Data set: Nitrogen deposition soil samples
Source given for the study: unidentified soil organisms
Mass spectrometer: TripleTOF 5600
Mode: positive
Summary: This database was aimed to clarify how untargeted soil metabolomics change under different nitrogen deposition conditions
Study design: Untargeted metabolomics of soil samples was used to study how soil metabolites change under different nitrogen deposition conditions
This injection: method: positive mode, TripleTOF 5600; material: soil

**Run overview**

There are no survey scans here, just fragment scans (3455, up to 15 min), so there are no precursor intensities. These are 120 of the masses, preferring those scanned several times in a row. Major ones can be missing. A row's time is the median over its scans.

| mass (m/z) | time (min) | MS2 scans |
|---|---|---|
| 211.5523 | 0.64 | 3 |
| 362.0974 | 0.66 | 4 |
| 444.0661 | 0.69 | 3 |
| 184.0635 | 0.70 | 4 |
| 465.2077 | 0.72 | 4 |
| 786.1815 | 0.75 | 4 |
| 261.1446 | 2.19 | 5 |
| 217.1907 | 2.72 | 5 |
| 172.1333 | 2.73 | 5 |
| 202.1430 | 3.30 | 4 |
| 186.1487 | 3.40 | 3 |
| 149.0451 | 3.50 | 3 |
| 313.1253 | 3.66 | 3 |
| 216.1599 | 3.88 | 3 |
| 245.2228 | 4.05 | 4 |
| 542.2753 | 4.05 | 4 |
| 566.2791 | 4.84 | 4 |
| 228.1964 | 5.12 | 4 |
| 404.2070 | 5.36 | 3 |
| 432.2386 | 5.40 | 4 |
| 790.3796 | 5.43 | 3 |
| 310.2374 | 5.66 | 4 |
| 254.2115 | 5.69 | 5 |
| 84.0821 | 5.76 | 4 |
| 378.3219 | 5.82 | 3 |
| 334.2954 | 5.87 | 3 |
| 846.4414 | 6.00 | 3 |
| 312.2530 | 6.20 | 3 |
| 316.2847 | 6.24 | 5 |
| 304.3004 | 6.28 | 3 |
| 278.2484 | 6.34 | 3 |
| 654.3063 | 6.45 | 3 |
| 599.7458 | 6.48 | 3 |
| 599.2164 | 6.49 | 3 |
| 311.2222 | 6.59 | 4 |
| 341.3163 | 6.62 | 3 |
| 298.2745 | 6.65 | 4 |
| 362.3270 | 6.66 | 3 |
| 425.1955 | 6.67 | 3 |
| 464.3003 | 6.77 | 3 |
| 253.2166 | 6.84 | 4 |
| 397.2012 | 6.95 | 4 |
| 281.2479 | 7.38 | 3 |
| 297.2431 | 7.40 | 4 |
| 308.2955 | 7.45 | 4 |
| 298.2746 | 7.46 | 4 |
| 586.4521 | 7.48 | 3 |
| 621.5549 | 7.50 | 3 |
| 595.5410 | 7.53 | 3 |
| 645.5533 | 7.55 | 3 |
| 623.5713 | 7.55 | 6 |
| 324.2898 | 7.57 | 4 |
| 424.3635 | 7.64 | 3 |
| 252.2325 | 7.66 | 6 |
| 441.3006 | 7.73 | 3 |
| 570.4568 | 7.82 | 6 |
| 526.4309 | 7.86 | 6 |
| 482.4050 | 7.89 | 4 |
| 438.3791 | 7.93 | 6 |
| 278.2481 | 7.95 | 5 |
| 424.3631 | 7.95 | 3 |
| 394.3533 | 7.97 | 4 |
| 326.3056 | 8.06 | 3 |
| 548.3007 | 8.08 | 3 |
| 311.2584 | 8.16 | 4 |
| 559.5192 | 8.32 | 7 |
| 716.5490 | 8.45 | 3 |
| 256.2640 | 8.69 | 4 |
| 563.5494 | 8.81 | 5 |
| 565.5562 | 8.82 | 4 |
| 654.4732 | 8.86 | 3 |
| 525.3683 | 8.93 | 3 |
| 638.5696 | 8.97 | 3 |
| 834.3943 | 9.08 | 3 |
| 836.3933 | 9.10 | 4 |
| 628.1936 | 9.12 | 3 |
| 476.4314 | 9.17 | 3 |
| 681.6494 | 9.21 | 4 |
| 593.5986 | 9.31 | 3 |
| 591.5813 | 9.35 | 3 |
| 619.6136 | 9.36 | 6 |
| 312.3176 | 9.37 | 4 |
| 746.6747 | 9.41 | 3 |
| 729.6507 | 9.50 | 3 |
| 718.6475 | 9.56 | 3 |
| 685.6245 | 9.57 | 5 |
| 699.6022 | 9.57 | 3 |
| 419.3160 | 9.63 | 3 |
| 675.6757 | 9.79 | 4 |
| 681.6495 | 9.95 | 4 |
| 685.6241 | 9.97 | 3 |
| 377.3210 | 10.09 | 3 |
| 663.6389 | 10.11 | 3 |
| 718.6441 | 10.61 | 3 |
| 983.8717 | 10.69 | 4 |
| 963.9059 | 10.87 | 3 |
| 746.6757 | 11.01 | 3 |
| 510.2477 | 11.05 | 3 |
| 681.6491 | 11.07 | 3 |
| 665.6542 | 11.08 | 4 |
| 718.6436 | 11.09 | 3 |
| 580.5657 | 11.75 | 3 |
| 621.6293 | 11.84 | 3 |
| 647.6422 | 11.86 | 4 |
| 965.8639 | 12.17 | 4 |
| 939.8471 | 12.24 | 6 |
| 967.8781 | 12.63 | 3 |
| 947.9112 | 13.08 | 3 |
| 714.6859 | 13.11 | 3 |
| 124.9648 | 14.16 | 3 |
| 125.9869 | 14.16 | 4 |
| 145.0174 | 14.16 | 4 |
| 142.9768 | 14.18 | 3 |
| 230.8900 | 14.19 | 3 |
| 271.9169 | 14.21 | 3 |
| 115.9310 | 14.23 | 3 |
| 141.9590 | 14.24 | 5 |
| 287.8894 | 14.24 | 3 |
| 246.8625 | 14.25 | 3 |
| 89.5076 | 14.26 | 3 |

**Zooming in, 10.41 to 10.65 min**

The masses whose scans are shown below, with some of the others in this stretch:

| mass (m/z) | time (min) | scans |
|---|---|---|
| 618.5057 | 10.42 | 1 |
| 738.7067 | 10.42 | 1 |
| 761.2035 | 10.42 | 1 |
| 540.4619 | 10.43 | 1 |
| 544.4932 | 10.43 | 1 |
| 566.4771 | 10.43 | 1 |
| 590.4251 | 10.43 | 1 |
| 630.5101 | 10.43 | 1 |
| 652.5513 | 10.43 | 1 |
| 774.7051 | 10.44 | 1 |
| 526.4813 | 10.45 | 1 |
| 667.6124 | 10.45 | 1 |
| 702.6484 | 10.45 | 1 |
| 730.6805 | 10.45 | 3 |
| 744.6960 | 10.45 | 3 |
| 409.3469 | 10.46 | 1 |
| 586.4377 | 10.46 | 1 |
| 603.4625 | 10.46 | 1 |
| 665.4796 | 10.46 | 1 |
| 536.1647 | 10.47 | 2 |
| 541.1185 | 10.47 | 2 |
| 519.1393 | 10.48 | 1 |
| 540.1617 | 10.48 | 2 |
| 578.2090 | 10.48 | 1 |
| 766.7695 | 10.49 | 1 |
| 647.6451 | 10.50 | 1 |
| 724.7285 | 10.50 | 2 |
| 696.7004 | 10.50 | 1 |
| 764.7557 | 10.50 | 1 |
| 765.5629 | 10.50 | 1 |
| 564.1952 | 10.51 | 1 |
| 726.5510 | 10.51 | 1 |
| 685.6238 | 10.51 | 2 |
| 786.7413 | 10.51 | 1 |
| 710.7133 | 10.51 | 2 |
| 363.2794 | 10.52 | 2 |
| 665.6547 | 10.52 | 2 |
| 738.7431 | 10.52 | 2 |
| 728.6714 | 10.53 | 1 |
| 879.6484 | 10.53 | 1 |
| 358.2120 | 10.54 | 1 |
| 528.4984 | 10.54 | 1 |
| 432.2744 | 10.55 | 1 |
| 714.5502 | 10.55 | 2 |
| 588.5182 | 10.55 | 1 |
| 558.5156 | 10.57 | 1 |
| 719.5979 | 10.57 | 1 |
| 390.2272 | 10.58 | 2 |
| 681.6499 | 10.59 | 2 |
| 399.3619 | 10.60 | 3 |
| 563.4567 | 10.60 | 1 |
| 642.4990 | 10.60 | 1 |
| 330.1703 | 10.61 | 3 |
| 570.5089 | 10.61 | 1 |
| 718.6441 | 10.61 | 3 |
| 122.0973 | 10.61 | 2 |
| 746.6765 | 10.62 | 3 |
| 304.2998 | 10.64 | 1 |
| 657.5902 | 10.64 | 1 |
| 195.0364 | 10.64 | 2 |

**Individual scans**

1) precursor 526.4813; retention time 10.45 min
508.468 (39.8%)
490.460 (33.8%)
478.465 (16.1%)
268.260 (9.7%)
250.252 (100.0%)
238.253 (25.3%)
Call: Composition C32H64NO4+; not identified further. (p = 1.00).
Assigned peaks:
- 238.253 = C16H32N+
- 250.252 = C17H32N+
- 478.465 = C31H60NO2+
- 490.460 = C32H60NO2+

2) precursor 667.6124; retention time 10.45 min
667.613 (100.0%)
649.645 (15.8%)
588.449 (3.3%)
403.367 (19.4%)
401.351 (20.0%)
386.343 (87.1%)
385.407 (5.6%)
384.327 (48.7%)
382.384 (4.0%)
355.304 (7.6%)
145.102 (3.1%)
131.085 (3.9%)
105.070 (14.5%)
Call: C44H79N2O2+; most likely C44H78N2O2 as [M+H]+. No structure assigned. (p = 0.73).
Assigned peaks:
- 105.070 = C8H9+
- 131.085 = C10H11+
- 384.327 = C26H42NO+
- 385.407 = C25H53O2+
- 386.343 = C26H44NO+
- 401.351 = C26H45N2O+
- 403.367 = C26H47N2O+
- 667.613 = C44H79N2O2+ (precursor)
Structure candidates for C44H78N2O2 [M+H]+, most likely first:
- CCCCCCCCC=CCCCCCCCC(=O)NCc1cccc(CNC(=O)CCCCCCCCCCCCCCCCC)c1 (in silico): 0.11
- CCCCCCCCC=CCCCCCCCC(=O)NCc1ccc(CNC(=O)CCCCCCCCCCCCCCCCC)cc1 (in silico): 0.06
- other: 0.83

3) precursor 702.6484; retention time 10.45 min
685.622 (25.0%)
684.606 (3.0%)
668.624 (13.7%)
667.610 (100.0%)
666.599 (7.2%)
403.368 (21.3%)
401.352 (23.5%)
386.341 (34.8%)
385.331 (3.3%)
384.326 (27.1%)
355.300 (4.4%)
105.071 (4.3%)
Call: Ion formula probably C44H84N3O3+. This ion alone may not settle the call. (p = 0.65).
Assigned peaks:
- 105.071 = C8H9+
- 355.300 = C25H39O+
- 401.352 = C26H45N2O+
- 403.368 = C26H47N2O+
- 667.610 = C44H79N2O2+
- 685.622 = C44H81N2O3+

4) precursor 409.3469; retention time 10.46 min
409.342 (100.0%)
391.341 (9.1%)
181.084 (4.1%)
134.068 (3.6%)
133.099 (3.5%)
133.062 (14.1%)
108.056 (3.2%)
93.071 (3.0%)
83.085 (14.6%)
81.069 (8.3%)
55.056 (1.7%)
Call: By mass alone: 93.071 C7H9+, 83.085 C6H11+.

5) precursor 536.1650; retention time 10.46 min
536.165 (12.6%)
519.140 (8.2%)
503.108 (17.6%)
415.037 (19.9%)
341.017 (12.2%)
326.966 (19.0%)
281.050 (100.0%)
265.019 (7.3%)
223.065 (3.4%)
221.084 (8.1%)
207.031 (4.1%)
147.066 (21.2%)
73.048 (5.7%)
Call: Likely siloxane background ion. (p = 0.95)

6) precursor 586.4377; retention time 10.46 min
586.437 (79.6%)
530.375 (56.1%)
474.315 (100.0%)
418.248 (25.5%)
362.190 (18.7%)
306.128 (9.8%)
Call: C36H61NO3P+; most likely C36H60NO3P as [M+H]+. No structure assigned. (p = 0.82). Class: Benzene and substituted derivatives.
Assigned peaks:
- 362.190 = C20H29NO3P+
- 418.248 = C24H37NO3P+
- 474.315 = C28H45NO3P+
- 530.375 = C32H53NO3P+
- 586.437 = C36H61NO3P+ (precursor)
Structure candidates for C36H60NO3P [M+H]+, most likely first:
- CCCCN(CCCC)P(=O)(Oc1ccc(C(C)(C)C)cc1C(C)(C)C)Oc1ccc(C(C)(C)C)cc1C(C)(C)C (in silico): 0.11
- CC(C)(C)c1cc(C(C)(C)C)c(OP(N)(=O)Oc2c(C(C)(C)C)cc(C(C)(C)C)cc2C(C)(C)C)c(C(C)(C)C)c1 (in silico): 0.03
- other: 0.86

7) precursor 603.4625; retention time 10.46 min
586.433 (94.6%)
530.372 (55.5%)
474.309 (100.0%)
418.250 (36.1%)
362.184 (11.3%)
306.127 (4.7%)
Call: Elutes with scan 6, and the two masses fit one molecule, C36H60NO3P, as [M+H]+ there and [M+NH4]+ here. The ion is then C36H64N2O3P+.

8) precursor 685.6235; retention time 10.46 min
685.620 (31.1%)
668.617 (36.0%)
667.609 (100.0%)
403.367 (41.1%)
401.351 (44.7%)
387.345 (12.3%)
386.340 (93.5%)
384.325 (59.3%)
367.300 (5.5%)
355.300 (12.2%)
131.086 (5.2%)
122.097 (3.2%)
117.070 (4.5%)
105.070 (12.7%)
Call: Ion formula probably C44H81N2O3+. (p = 0.59).
Assigned peaks:
- 105.070 = C8H9+
- 117.070 = C9H9+
- 131.086 = C10H11+
- 355.300 = C25H39O+
- 367.300 = C26H39O+
- 384.325 = C26H42NO+
- 386.340 = C26H44NO+
- 401.351 = C26H45N2O+
- 403.367 = C26H47N2O+
- 667.609 = C44H79N2O2+
- 685.620 = C44H81N2O3+ (precursor)
Structure candidates for C44H80N2O3 [M+H]+, most likely first:
- CCCCCCCCCCCCCCCCCC(=O)NCc1cccc(CNC(=O)CCCCCCCCCCC(O)CCCCCC)c1: 0.26
- other: 0.74

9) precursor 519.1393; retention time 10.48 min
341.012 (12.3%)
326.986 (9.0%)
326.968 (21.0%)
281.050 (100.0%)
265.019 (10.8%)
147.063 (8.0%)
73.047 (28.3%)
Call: Likely siloxane background ion. (p = 0.95)

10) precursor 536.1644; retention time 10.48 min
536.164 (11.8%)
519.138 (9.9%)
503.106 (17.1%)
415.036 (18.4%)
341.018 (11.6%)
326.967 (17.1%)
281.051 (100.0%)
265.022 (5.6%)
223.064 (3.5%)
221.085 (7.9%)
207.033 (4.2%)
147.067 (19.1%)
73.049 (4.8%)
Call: Likely siloxane background ion. (p = 0.95)

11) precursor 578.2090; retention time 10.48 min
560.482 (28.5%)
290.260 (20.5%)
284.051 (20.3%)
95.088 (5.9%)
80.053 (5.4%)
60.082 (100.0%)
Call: Tentative formulas, best first: C24H36NO15+ 0.15. By mass alone: 60.082 C3H10N+.

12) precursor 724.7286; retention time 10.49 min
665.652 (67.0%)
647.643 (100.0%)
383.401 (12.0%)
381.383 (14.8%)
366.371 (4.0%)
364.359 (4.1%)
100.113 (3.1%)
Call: Tentative formulas, best first: C50H94NO+ 0.08. Losses from the precursor: C3H9N to 665.652.

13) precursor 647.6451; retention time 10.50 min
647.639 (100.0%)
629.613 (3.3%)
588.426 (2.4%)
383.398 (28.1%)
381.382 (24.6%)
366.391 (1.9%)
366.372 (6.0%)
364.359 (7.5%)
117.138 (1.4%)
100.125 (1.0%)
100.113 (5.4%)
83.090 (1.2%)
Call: Tentative formulas, best first: C42H83N2O2+ 0.60. The first would be C42H82N2O2 as [M+H]+. Under C42H83N2O2+: fragment formulas: 383.398 C24H51N2O+, 381.382 C24H49N2O+, 366.372 C24H48NO+, 364.359 C24H46NO+, 117.138 C6H17N2+, 100.113 C6H14N+.

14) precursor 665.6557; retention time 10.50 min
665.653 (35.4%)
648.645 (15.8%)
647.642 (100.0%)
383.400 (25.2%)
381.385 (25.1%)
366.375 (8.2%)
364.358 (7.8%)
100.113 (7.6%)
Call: Composition C42H85N2O3+; not identified further. (p = 1.00). Class: Fatty Acyls.
Assigned peaks:
- 100.113 = C6H14N+
- 364.358 = C24H46NO+
- 366.375 = C24H48NO+
- 381.385 = C24H49N2O+
- 383.400 = C24H51N2O+
- 647.642 = C42H83N2O2+
- 665.653 = C42H85N2O3+ (precursor)

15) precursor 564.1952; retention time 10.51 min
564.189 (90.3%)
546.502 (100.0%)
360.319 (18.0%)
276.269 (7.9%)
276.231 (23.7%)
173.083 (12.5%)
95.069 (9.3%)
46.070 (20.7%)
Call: Likely siloxane background ion. This scan alone may not settle the call. (p = 0.93)

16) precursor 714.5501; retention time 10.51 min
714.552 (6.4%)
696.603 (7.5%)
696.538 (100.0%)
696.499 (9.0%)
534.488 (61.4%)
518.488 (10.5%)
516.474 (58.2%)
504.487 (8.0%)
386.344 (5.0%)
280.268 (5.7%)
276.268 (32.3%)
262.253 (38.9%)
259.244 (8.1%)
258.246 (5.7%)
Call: C40H76NO9+; most likely C40H75NO9 as [M+H]+. No structure assigned. (p = 0.96).
Assigned peaks:
- 259.244 = C19H31+
- 262.253 = C18H32N+
- 276.268 = C19H34N+
- 386.344 = C26H44NO+
- 534.488 = C34H64NO3+
- 696.538 = C40H74NO8+
- 714.552 = C40H76NO9+ (precursor)

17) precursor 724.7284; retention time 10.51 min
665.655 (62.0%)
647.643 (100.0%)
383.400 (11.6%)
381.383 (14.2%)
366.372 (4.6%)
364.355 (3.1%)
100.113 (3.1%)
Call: Tentative formulas, best first: C50H94NO+ 0.08. Losses from the precursor: C3H9N to 665.655.

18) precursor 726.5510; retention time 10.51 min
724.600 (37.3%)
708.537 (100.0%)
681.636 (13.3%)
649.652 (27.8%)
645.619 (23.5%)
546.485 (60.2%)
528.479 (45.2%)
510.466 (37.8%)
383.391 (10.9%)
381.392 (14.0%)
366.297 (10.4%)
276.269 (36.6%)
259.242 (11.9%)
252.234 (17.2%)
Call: C41H76NO9+; most likely C41H75NO9 as [M+H]+. No structure assigned. (p = 0.97).
Assigned peaks:
- 252.234 = C16H30NO+
- 259.242 = C19H31+
- 276.269 = C19H34N+
- 383.391 = C25H51O2+
- 528.479 = C35H62NO2+
- 708.537 = C41H74NO8+

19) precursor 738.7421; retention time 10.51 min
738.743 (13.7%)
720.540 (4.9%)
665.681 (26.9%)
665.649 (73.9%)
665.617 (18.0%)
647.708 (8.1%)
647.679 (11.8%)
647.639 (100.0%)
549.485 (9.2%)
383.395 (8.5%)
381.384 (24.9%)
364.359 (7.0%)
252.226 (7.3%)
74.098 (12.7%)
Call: Losses from the precursor: C3H9NO2 to 647.679. By mass alone: 74.098 C4H12N+.

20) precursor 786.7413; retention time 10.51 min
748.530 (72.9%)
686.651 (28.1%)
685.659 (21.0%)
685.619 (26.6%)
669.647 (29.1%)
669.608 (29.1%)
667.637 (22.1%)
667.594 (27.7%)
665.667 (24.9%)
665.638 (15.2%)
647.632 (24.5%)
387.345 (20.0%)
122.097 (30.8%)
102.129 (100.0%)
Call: By mass alone: 122.097 C8H12N+, 102.129 C6H16N+.

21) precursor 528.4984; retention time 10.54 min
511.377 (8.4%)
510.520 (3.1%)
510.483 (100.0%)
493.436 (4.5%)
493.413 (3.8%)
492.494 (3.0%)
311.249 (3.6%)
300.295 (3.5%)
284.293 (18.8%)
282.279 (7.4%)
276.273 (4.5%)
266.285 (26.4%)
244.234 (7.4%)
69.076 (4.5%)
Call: Composition C32H66NO4+; not identified further. This scan alone may not settle the call.

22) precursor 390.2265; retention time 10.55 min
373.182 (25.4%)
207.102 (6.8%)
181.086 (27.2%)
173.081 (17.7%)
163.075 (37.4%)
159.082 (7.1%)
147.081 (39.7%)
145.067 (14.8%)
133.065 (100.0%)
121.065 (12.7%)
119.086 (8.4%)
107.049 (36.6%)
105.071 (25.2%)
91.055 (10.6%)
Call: Composition C22H32NO5+; not identified further. (p = 0.99).
Assigned peaks:
- 91.055 = C7H7+
- 105.071 = C8H9+
- 107.049 = C7H7O+
- 119.086 = C9H11+
- 121.065 = C8H9O+
- 133.065 = C9H9O+
- 147.081 = C10H11O+
- 159.082 = C11H11O+
- 163.075 = C10H11O2+
- 173.081 = C8H13O4+
- 181.086 = C10H13O3+
- 207.102 = C12H15O3+

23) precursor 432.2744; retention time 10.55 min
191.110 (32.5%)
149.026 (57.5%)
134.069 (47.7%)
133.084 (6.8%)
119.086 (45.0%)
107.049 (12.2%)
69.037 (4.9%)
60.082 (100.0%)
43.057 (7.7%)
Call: Composition C25H38NO5+; not identified further. This ion alone may not settle the call. Some main peaks are unassigned, so the spectrum may be mixed.

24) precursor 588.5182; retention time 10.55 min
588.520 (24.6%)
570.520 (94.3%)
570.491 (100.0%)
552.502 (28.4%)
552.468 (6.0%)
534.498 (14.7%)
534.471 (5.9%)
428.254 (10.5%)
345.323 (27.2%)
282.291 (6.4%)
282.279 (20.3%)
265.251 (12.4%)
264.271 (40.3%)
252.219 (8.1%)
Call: Ion formula probably C34H70NO6+. (p = 0.51).
Assigned peaks:
- 264.271 = C18H34N+
- 265.251 = C18H33O+
- 282.279 = C18H36NO+
- 534.471 = C30H64NO6+
- 552.502 = C34H66NO4+
- 588.520 = C34H70NO6+ (precursor)

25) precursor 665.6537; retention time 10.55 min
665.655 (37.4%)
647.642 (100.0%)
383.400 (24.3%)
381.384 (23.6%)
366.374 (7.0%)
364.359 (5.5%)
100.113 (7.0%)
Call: Composition C42H85N2O3+; not identified further. (p = 1.00). Class: Fatty Acyls.
Assigned peaks:
- 100.113 = C6H14N+
- 364.359 = C24H46NO+
- 366.374 = C24H48NO+
- 381.384 = C24H49N2O+
- 383.400 = C24H51N2O+
- 647.642 = C42H83N2O2+
- 665.655 = C42H85N2O3+ (precursor)

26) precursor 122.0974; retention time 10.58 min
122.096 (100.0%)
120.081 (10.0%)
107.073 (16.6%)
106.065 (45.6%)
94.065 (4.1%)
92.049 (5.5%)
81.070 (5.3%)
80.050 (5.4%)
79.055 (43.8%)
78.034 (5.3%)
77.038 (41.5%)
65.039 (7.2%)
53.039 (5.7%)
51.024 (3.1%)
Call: C8H12N+; most likely C8H11N as [M+H]+. No structure assigned. (p = 0.99). Class: Pyridines and derivatives.
Assigned peaks:
- 51.024 = C4H3+
- 53.039 = C4H5+
- 65.039 = C5H5+
- 77.038 = C6H5+
- 78.034 = C5H4N+
- 79.055 = C6H7+
- 80.050 = C5H6N+
- 81.070 = C6H9+
- 92.049 = C6H6N+
- 94.065 = C6H8N+
- 106.065 = C7H8N+
- 122.096 = C8H12N+ (precursor)
Structure candidates for C8H11N [M+H]+, most likely first:
- 2,4,6-Trimethylpyridine, Cc1cc(C)nc(C)c1: 0.15
- 2,3,6-trimethylpyridine, Cc1ccc(C)c(C)n1: 0.06
- 2,3,5-Trimethylpyridine, Cc1cnc(C)c(C)c1: 0.04
- other: 0.75

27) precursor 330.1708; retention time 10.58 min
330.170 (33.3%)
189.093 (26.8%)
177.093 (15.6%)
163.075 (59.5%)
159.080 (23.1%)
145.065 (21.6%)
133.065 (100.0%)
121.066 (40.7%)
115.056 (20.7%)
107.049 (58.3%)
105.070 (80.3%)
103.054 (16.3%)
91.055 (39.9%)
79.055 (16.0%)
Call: C19H20O4, [M+NH4]+: 2,2`-{Methylenebis[(4,1-phenylene)oxymethylene]}bis(oxirane) or an isomer (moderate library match). c1cc(OCC2CO2)ccc1Cc1ccc(OCC2CO2)cc1.
Assigned peaks:
- 79.055 = C6H7+
- 91.055 = C7H7+
- 103.054 = C8H7+
- 107.049 = C7H7O+
- 121.066 = C8H9O+
- 133.065 = C9H9O+
- 145.065 = C10H9O+
- 159.080 = C11H11O+
- 163.075 = C10H11O2+
- 189.093 = C12H13O2+
- 330.170 = C19H24NO4+ (precursor)

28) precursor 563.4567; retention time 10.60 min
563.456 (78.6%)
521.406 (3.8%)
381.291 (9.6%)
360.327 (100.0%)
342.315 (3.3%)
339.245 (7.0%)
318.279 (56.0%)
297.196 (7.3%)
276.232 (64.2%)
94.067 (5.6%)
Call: C37H59N2O2+; most likely C37H58N2O2 as [M+H]+. No structure assigned. (p = 0.97). Class: Benzene and substituted derivatives.
Assigned peaks:
- 94.067 = C6H8N+
- 276.232 = C18H30NO+
- 297.196 = C19H25N2O+
- 318.279 = C21H36NO+
- 339.245 = C22H31N2O+
- 360.327 = C24H42NO+
- 381.291 = C25H37N2O+
- 563.456 = C37H59N2O2+ (precursor)
Structure candidates for C37H58N2O2 [M+H]+, most likely first:
- CCCCCCCCCCCC(=O)N(C(=O)Nc1c(C(C)C)cccc1C(C)C)c1c(C(C)C)cccc1C(C)C (in silico): 0.15
- other: 0.85

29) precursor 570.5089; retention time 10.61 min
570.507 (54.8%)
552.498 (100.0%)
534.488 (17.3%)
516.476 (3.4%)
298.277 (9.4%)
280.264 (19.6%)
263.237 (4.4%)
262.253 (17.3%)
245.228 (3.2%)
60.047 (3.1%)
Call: C34H68NO5+; most likely C34H67NO5 as [M+H]+. No structure assigned. (p = 0.99). Class: Sphingolipids.
Assigned peaks:
- 262.253 = C18H32N+
- 263.237 = C18H31O+
- 280.264 = C18H34NO+
- 298.277 = C18H36NO2+
- 534.488 = C34H64NO3+
- 552.498 = C34H66NO4+
- 570.507 = C34H68NO5+ (precursor)

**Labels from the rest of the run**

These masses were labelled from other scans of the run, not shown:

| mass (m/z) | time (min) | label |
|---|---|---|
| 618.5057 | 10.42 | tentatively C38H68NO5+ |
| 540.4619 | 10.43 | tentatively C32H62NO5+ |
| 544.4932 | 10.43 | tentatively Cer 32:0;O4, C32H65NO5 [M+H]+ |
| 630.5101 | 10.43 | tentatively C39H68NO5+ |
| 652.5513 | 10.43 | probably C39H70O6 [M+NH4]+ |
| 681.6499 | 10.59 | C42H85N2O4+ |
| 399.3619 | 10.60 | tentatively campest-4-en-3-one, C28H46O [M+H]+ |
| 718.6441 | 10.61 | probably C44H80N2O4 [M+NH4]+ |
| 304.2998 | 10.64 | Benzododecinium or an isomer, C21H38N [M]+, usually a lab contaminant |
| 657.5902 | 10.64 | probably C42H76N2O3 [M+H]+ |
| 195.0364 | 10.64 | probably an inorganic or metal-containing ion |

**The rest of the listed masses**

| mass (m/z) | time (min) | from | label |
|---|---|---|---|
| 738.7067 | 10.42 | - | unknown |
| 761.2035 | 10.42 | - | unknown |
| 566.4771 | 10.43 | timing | probably [M+Na]+ of the molecule that gives 544.4932 (tentatively Cer 32:0;O4) |
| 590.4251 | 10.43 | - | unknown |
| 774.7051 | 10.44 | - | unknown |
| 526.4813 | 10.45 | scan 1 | C32H64NO4+ |
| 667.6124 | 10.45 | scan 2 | probably C44H78N2O2 [M+H]+ |
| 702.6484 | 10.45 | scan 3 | tentatively C44H84N3O3+ |
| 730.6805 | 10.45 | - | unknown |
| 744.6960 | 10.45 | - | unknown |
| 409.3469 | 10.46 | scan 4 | unknown |
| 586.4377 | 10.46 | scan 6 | probably C36H60NO3P [M+H]+ |
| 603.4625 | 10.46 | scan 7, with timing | probably [M+NH4]+ of the molecule that gives 586.4377 (C36H60NO3P) |
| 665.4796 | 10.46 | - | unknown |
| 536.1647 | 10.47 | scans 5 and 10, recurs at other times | probably a siloxane background ion (perhaps background, or a peak's tail) |
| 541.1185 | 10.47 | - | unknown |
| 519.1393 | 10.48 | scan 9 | probably a siloxane background ion |
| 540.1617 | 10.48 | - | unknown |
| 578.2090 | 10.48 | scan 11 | unknown |
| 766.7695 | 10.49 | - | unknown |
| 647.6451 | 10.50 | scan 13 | unknown |
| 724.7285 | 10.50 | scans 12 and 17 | unknown |
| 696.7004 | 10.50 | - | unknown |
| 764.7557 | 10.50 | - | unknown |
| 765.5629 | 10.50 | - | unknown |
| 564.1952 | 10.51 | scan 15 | probably a siloxane background ion |
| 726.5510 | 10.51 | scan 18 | probably C41H75NO9 [M+H]+ |
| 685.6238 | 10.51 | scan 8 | tentatively C44H81N2O3+ |
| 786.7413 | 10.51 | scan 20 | unknown |
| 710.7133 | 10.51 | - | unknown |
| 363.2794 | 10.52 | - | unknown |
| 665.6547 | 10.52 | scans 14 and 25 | C42H85N2O3+ |
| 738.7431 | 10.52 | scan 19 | unknown |
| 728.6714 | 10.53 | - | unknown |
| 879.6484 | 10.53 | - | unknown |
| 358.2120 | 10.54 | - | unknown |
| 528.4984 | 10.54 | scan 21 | probably C32H66NO4+ |
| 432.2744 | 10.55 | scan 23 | probably C25H38NO5+ (the spectrum may be mixed) |
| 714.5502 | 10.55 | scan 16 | probably C40H75NO9 [M+H]+ |
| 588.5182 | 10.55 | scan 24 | tentatively C34H70NO6+ |
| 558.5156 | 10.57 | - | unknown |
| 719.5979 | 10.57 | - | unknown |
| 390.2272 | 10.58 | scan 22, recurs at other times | C22H32NO5+ (perhaps background, or a peak's tail) |
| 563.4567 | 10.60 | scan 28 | probably C37H58N2O2 [M+H]+ |
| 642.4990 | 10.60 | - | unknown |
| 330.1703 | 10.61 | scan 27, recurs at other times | tentatively 2,2`-{Methylenebis[(4,1-phenylene)oxymethylene]}bis(oxirane) or an isomer, C19H20O4 [M+NH4]+, usually a lab contaminant (perhaps background, or a peak's tail) |
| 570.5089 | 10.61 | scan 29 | probably C34H67NO5 [M+H]+ |
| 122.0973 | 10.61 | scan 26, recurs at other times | probably C8H11N [M+H]+ (perhaps background, or a peak's tail) |
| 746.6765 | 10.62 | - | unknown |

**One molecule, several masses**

- At 10.43 min, 2 masses probably come from one molecule, tentatively Cer 32:0;O4 (C32H65NO5): 544.4932 [M+H]+ and 566.4771 [M+Na]+.
- At 10.46 min, 2 masses probably come from one molecule, C36H60NO3P: 586.4377 [M+H]+ and 603.4625 [M+NH4]+.